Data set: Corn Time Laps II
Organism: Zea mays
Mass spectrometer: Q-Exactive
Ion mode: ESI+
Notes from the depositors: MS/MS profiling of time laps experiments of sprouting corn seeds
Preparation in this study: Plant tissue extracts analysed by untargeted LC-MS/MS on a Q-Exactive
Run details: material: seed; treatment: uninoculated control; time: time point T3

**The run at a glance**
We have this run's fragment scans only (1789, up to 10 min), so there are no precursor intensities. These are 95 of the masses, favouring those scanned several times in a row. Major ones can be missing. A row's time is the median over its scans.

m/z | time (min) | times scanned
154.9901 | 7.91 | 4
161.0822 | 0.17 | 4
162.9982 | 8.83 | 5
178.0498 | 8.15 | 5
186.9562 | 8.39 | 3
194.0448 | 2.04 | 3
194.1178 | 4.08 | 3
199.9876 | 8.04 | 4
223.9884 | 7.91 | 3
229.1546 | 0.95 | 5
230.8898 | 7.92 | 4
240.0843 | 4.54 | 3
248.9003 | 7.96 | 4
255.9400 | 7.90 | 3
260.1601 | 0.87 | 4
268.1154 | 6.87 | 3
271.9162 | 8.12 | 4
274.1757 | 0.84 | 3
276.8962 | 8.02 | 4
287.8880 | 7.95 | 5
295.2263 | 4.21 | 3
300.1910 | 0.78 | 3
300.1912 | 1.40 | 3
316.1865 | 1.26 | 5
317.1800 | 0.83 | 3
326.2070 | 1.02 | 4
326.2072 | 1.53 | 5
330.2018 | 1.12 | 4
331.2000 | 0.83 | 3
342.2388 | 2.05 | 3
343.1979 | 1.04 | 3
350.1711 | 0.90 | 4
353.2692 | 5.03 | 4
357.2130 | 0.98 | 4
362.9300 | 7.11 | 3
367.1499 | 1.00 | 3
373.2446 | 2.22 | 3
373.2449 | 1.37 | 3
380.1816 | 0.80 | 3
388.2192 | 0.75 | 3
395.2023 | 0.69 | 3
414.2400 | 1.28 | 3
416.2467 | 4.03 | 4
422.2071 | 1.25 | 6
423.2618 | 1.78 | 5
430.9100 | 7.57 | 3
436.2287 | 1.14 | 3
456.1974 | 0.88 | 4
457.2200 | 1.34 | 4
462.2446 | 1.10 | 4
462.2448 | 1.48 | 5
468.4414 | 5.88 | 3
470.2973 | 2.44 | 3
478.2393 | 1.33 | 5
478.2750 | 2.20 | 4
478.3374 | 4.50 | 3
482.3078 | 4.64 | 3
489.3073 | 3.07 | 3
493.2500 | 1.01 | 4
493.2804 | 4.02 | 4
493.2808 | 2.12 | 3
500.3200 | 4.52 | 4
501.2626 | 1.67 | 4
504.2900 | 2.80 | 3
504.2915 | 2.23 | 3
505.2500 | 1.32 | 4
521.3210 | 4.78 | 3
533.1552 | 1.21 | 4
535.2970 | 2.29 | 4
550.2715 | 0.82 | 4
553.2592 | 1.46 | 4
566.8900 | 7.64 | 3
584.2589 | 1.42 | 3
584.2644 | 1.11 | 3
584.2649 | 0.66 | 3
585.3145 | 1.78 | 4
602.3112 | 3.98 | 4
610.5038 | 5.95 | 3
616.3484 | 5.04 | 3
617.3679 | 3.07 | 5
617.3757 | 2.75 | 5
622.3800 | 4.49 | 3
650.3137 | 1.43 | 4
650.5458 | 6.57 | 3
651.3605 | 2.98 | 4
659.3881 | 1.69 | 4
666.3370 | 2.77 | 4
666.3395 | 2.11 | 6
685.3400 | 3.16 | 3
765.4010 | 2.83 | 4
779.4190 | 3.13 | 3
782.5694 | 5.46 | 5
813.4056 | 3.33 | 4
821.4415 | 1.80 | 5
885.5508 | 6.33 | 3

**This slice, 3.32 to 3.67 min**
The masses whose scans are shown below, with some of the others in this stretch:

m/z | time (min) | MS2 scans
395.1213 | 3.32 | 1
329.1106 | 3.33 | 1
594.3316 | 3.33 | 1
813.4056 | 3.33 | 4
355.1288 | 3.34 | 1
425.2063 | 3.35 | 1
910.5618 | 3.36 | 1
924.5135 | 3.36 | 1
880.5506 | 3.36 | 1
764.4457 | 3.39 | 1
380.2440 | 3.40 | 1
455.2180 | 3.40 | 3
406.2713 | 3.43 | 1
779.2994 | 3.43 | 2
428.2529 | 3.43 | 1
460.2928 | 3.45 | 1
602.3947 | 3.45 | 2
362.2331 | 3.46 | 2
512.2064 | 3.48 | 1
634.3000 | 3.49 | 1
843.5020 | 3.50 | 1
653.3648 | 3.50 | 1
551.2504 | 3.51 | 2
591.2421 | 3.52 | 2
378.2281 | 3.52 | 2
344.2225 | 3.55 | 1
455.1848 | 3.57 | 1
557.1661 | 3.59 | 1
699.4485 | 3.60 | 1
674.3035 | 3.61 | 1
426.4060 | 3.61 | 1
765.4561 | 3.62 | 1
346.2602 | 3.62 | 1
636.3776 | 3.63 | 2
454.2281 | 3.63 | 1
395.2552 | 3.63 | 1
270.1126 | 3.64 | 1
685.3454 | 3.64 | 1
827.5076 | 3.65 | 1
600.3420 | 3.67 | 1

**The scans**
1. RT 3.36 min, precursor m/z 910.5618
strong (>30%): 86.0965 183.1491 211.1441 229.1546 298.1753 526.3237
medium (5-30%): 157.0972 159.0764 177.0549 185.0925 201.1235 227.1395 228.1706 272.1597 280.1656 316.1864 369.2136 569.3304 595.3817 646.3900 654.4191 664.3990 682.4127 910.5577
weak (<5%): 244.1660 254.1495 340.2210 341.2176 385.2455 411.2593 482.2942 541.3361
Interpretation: By mass alone: 159.0764 C6H11N2O3+, 157.0972 C7H13N2O2+, 86.0965 C5H12N+. Commonly read as 86.0965 (leucine or isoleucine immonium), though other structures fit. No confident formula. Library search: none.

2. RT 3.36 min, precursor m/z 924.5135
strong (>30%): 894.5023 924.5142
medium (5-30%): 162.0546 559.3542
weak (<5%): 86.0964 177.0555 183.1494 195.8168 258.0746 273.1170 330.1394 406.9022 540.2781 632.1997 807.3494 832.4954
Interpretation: Precursor loses CH2O to 894.5023. By mass alone: 86.0964 C5H12N+. No confident formula. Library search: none.

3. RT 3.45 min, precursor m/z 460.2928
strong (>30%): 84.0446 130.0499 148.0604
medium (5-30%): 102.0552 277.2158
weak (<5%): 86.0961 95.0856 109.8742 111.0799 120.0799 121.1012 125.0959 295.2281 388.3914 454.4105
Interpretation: Ion C23H42NO8+, likely [M+H]+ of C23H41NO8; structure open. Estimated probability 0.93. Likely class: Carboxylic acids and derivatives.
Peaks:
- 277.2158: C18H29O2+
- 148.0604: C5H10NO4+
- 130.0499: C5H8NO3+
- 102.0552: C4H8NO2+
- 84.0446: C4H6NO+

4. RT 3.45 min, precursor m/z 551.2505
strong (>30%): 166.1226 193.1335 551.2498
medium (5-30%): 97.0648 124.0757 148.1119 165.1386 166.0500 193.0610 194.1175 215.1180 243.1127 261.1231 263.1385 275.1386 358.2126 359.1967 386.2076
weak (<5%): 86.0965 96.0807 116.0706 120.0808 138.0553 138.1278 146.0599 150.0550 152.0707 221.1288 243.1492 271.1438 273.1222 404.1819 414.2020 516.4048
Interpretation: Ion formula probably C29H35N4O7+. Estimated probability 0.51.
Peaks:
- 551.2498: precursor
- 404.1819: C20H26N3O6+
- 386.2076: C21H28N3O4+
- 359.1967: C20H27N2O4+
- 358.2126: C20H28N3O3+
- 275.1386: C15H19N2O3+
- 263.1385: C14H19N2O3+
- 261.1231: C14H17N2O3+
- 243.1127: C14H15N2O2+
- 221.1288: C12H17N2O2+
- 215.1180: C13H15N2O+
- 194.1175: C11H16NO2+
- 193.1335: C11H17N2O+
- 193.0610: C9H9N2O3+
- 166.1226: C10H16NO+
- 166.0500: C8H8NO3+
- 165.1386: C10H17N2+
- 152.0707: C8H10NO2+
- 148.1119: C10H14N+
- 124.0757: C7H10NO+
- 120.0808: C8H10N+
- 97.0648: C6H9O+
- 96.0807: C6H10N+

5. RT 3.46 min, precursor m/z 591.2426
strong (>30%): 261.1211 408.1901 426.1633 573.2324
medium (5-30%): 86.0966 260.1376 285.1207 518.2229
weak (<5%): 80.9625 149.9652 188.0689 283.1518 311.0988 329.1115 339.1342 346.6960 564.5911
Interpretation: Precursor loses H2O to 573.2324. By mass alone: 86.0966 C5H12N+. Formula candidates: C29H34F3N4O6+, score 0.09. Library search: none.

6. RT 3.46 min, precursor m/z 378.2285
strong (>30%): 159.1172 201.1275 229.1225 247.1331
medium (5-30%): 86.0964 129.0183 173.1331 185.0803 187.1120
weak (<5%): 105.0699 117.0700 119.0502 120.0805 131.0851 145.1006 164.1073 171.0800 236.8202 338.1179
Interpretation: Ion C21H32NO5+, likely [M+NH4]+ of C21H28O5; structure open. Estimated probability 0.71.
Peaks:
- 247.1331: C15H19O3+
- 229.1225: C15H17O2+
- 201.1275: C14H17O+
- 187.1120: C13H15O+
- 185.0803: C9H13O4+
- 173.1331: C13H17+
- 159.1172: C12H15+
- 129.0183: C5H5O4+
- 105.0699: C8H9+

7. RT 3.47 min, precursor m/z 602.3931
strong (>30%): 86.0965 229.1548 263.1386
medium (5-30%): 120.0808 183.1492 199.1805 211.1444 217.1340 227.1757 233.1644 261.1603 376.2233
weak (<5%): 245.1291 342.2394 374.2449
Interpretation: Ion formula probably C32H52N5O6+. A better scan would help confirm this. Estimated probability 0.67.
Peaks:
- 376.2233: C20H30N3O4+
- 263.1386: C14H19N2O3+
- 261.1603: C15H21N2O2+
- 233.1644: C14H21N2O+
- 229.1548: C11H21N2O3+
- 227.1757: C12H23N2O2+
- 217.1340: C13H17N2O+
- 211.1444: C11H19N2O2+
- 199.1805: C11H23N2O+
- 183.1492: C10H19N2O+
- 120.0808: C8H10N+
- 86.0965: C5H12N+

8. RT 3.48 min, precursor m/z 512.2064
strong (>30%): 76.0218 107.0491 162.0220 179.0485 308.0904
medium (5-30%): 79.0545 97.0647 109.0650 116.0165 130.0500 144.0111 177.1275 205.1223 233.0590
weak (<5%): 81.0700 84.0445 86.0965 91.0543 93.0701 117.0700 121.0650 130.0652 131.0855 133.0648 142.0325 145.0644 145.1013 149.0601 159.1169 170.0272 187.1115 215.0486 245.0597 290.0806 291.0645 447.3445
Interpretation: Ion C23H34N3O8S+, likely [M+H]+ of C23H33N3O8S; structure open. Estimated probability 0.95. Likely class: Carboxylic acids and derivatives.
Peaks:
- 308.0904: C10H18N3O6S+
- 205.1223: C13H17O2+
- 187.1115: C13H15O+
- 177.1275: C12H17O+
- 162.0220: C5H8NO3S+
- 159.1169: C12H15+
- 144.0111: C5H6NO2S+
- 130.0500: C5H8NO3+
- 116.0165: C4H6NOS+
- 109.0650: C7H9O+
- 107.0491: C7H7O+
- 97.0647: C6H9O+
- 84.0445: C4H6NO+
- 79.0545: C6H7+
- 76.0218: C2H6NS+

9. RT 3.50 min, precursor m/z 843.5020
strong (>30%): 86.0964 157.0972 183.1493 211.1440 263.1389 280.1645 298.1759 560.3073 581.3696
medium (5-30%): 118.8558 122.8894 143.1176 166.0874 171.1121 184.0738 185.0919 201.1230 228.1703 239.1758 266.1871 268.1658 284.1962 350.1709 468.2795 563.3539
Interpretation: By mass alone: 157.0972 C7H13N2O2+, 86.0964 C5H12N+. No confident formula. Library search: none.

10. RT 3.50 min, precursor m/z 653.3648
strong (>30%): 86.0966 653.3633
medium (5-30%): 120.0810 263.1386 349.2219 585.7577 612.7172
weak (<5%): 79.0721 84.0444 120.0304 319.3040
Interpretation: By mass alone: 120.0810 C8H10N+, 86.0966 C5H12N+, 84.0444 C4H6NO+. Commonly read as 120.0810 (phenylalanine immonium), 86.0966 (leucine or isoleucine immonium), though other structures fit. No confident formula. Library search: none.

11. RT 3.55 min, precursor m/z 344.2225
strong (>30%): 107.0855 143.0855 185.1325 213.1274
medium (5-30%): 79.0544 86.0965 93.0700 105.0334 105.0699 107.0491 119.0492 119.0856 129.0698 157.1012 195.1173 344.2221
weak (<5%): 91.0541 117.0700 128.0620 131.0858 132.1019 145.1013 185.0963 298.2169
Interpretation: Composition C21H30NO3+; not identified further. Estimated probability 0.93.
Peaks:
- 344.2221: precursor
- 298.2169: C20H28NO+ loss of CH2O2
- 213.1274: C15H17O+
- 195.1173: C15H15+
- 185.1325: C14H17+
- 157.1012: C12H13+
- 145.1013: C11H13+
- 143.0855: C11H11+
- 132.1019: C6H14NO2+
- 129.0698: C10H9+
- 119.0856: C9H11+
- 119.0492: C8H7O+
- 107.0855: C8H11+
- 107.0491: C7H7O+
- 105.0699: C8H9+
- 105.0334: C7H5O+
- 93.0700: C7H9+
- 91.0541: C7H7+
- 86.0965: C5H12N+
- 79.0544: C6H7+

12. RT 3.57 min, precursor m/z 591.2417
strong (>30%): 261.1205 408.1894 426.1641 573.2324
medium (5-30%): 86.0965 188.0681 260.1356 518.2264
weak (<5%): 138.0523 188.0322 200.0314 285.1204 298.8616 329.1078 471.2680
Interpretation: Precursor loses H2O to 573.2324. By mass alone: 86.0965 C5H12N+. No confident formula. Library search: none.

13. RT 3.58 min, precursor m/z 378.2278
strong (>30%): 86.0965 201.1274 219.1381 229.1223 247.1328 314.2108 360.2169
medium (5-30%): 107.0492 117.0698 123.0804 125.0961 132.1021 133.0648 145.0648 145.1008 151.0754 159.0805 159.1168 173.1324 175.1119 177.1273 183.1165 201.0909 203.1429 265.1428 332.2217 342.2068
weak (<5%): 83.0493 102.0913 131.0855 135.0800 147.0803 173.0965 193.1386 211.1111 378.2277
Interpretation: Composition C21H32NO5+; not identified further. Estimated probability 0.98.
Peaks:
- 378.2277: precursor
- 360.2169: C21H30NO4+ loss of H2O
- 342.2068: C21H28NO3+ loss of 2 H2O
- 332.2217: C20H30NO3+ loss of CH2O2
- 314.2108: C20H28NO2+ loss of CH2O2 + H2O
- 265.1428: C15H21O4+
- 247.1328: C15H19O3+
- 229.1223: C15H17O2+
- 219.1381: C14H19O2+
- 203.1429: C14H19O+
- 201.1274: C14H17O+
- 201.0909: C13H13O2+
- 183.1165: C14H15+
- 177.1273: C12H17O+
- 175.1119: C12H15O+
- 173.1324: C13H17+
- 173.0965: C12H13O+
- 159.1168: C12H15+
- 159.0805: C11H11O+
- 151.0754: C9H11O2+
- 145.1008: C11H13+
- 145.0648: C10H9O+
- 133.0648: C9H9O+
- 132.1021: C6H14NO2+
- 131.0855: C10H11+
- 125.0961: C8H13O+
- 123.0804: C8H11O+
- 117.0698: C9H9+
- 107.0492: C7H7O+
- 86.0965: C5H12N+
- 83.0493: C5H7O+

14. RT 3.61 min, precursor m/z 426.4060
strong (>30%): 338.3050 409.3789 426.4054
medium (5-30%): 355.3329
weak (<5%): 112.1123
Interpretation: Ion C25H52N3O2+, likely [M+H]+ of C25H51N3O2; structure open. Estimated probability 0.91.
Peaks:
- 426.4054: precursor
- 409.3789: C25H49N2O2+ loss of NH3
- 355.3329: C21H43N2O2+ loss of C4H9N
- 338.3050: C21H40NO2+ loss of C4H12N2
Structure candidates for C25H51N3O2 [M+H]+, most likely first:
- 0.09 CCCCCCCCCC(=O)CCCCCCCC(=O)NCCCNCCCCN (in silico)
- 0.04 CCCCCCCCCCC(=O)CCCCCCC(=O)NCCCNCCCCN (in silico)
- 0.87 something else

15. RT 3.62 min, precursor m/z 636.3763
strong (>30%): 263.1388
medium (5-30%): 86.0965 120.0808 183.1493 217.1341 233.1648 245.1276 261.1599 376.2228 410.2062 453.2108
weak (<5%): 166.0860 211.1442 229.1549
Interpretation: Ion C35H50N5O6+, likely [M+H]+ of C35H49N5O6; structure open. Estimated probability 0.98. Likely class: Polypeptides.
Peaks:
- 410.2062: C23H28N3O4+
- 376.2228: C20H30N3O4+
- 263.1388: C14H19N2O3+
- 261.1599: C15H21N2O2+
- 245.1276: C14H17N2O2+
- 233.1648: C14H21N2O+
- 217.1341: C13H17N2O+
- 183.1493: C10H19N2O+
- 120.0808: C8H10N+
- 86.0965: C5H12N+

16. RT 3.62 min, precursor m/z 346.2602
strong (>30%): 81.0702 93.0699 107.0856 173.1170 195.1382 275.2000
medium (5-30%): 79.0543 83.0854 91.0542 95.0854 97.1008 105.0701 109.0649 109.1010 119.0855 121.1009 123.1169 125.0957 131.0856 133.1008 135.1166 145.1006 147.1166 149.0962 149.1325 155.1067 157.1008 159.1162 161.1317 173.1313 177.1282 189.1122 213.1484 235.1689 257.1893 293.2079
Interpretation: Ion C18H36NO5+, likely [M+NH4]+ of C18H32O5; structure open. Estimated probability 0.97. Likely class: Fatty Acyls.
Peaks:
- 275.2000: C18H27O2+
- 257.1893: C18H25O+
- 235.1689: C15H23O2+
- 213.1484: C12H21O3+
- 189.1122: C9H17O4+
- 177.1282: C12H17O+
- 173.1170: C9H17O3+
- 161.1317: C12H17+
- 159.1162: C12H15+
- 157.1008: C12H13+
- 155.1067: C9H15O2+
- 149.1325: C11H17+
- 149.0962: C10H13O+
- 147.1166: C11H15+
- 145.1006: C11H13+
- 135.1166: C10H15+
- 133.1008: C10H13+
- 131.0856: C10H11+
- 125.0957: C8H13O+
- 123.1169: C9H15+
- 121.1009: C9H13+
- 119.0855: C9H11+
- 109.1010: C8H13+
- 109.0649: C7H9O+
- 107.0856: C8H11+
- 105.0701: C8H9+
- 97.1008: C7H13+
- 95.0854: C7H11+
- 93.0699: C7H9+
- 91.0542: C7H7+
- 83.0854: C6H11+
- 81.0702: C6H9+
- 79.0543: C6H7+

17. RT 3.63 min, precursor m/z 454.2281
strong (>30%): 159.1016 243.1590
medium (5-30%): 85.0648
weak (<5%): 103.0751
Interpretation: Ion C19H36NO11+, likely [M+NH4]+ of C19H32O11; structure open. Estimated probability 0.99.
Peaks:
- 243.1590: C13H23O4+
- 159.1016: C8H15O3+
- 85.0648: C5H9O+

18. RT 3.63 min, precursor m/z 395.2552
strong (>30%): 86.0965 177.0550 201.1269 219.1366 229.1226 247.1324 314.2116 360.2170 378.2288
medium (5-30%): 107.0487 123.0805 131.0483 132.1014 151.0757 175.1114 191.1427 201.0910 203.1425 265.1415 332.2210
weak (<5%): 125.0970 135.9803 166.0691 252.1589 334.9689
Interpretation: Ion formula probably C21H35N2O5+. Estimated probability 0.66.
Peaks:
- 378.2288: C21H32NO5+ loss of NH3
- 360.2170: C21H30NO4+ loss of H2O + NH3
- 332.2210: C20H30NO3+ loss of CH5NO2
- 314.2116: C20H28NO2+
- 252.1589: C14H22NO3+
- 247.1324: C15H19O3+
- 203.1425: C14H19O+
- 201.1269: C14H17O+
- 201.0910: C13H13O2+
- 191.1427: C13H19O+
- 177.0550: C10H9O3+
- 175.1114: C12H15O+
- 151.0757: C9H11O2+
- 132.1014: C6H14NO2+
- 131.0483: C9H7O+
- 125.0970: C8H13O+
- 123.0805: C8H11O+
- 107.0487: C7H7O+
- 86.0965: C5H12N+

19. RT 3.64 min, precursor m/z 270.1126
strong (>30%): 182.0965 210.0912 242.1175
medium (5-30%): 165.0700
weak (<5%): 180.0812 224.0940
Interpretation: Ion C16H16NO3+, likely [M+H]+ of C16H15NO3; structure open. Estimated probability 0.98.
Peaks:
- 242.1175: C15H16NO2+ loss of CO
- 210.0912: C14H12NO+ loss of C2H4O2
- 182.0965: C13H12N+ loss of C3H4O3
- 165.0700: C13H9+

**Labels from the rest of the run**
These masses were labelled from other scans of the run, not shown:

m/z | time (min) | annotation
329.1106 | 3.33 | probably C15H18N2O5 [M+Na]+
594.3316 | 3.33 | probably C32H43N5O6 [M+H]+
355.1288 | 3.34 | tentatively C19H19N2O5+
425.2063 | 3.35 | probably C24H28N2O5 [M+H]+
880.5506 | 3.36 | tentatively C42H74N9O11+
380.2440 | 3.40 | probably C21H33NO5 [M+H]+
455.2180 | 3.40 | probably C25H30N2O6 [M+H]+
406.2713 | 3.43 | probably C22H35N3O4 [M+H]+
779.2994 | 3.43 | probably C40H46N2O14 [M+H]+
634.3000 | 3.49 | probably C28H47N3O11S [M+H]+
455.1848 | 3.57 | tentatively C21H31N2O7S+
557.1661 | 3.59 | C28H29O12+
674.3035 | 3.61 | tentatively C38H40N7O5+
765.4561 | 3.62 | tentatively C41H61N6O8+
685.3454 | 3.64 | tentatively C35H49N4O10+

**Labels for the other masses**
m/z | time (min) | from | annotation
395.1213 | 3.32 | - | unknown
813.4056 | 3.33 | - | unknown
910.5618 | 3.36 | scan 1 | unknown
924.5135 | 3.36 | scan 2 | unknown
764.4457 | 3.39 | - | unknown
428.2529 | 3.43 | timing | probably [M+Na]+ of the molecule that gives 406.2713 (C22H35N3O4)
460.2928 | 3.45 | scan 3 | probably C23H41NO8 [M+H]+
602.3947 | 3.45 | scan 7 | tentatively C32H52N5O6+
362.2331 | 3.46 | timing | probably [M+H-H2O]+ of the molecule that gives 380.2440 (C21H33NO5)
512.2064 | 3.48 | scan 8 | probably C23H33N3O8S [M+H]+
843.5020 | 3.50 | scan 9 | unknown
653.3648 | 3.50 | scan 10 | unknown
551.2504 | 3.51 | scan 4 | tentatively C29H35N4O7+
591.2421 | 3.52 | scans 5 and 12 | unknown
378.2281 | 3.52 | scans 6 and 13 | probably C21H28O5 [M+NH4]+
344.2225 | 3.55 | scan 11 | C21H30NO3+
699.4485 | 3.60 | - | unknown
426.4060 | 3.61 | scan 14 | probably C25H51N3O2 [M+H]+
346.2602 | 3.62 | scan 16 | probably C18H32O5 [M+NH4]+
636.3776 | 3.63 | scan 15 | probably C35H49N5O6 [M+H]+
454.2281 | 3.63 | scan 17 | probably C19H32O11 [M+NH4]+
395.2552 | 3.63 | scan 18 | tentatively C21H35N2O5+
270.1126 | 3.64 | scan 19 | probably C16H15NO3 [M+H]+
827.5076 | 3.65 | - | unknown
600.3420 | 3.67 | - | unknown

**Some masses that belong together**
- At 3.40 min, 2 masses probably come from one molecule, C21H33NO5: 380.2440 [M+H]+ and 362.2331 [M+H-H2O]+.
- At 3.43 min, 2 masses probably come from one molecule, C22H35N3O4: 406.2713 [M+H]+ and 428.2529 [M+Na]+.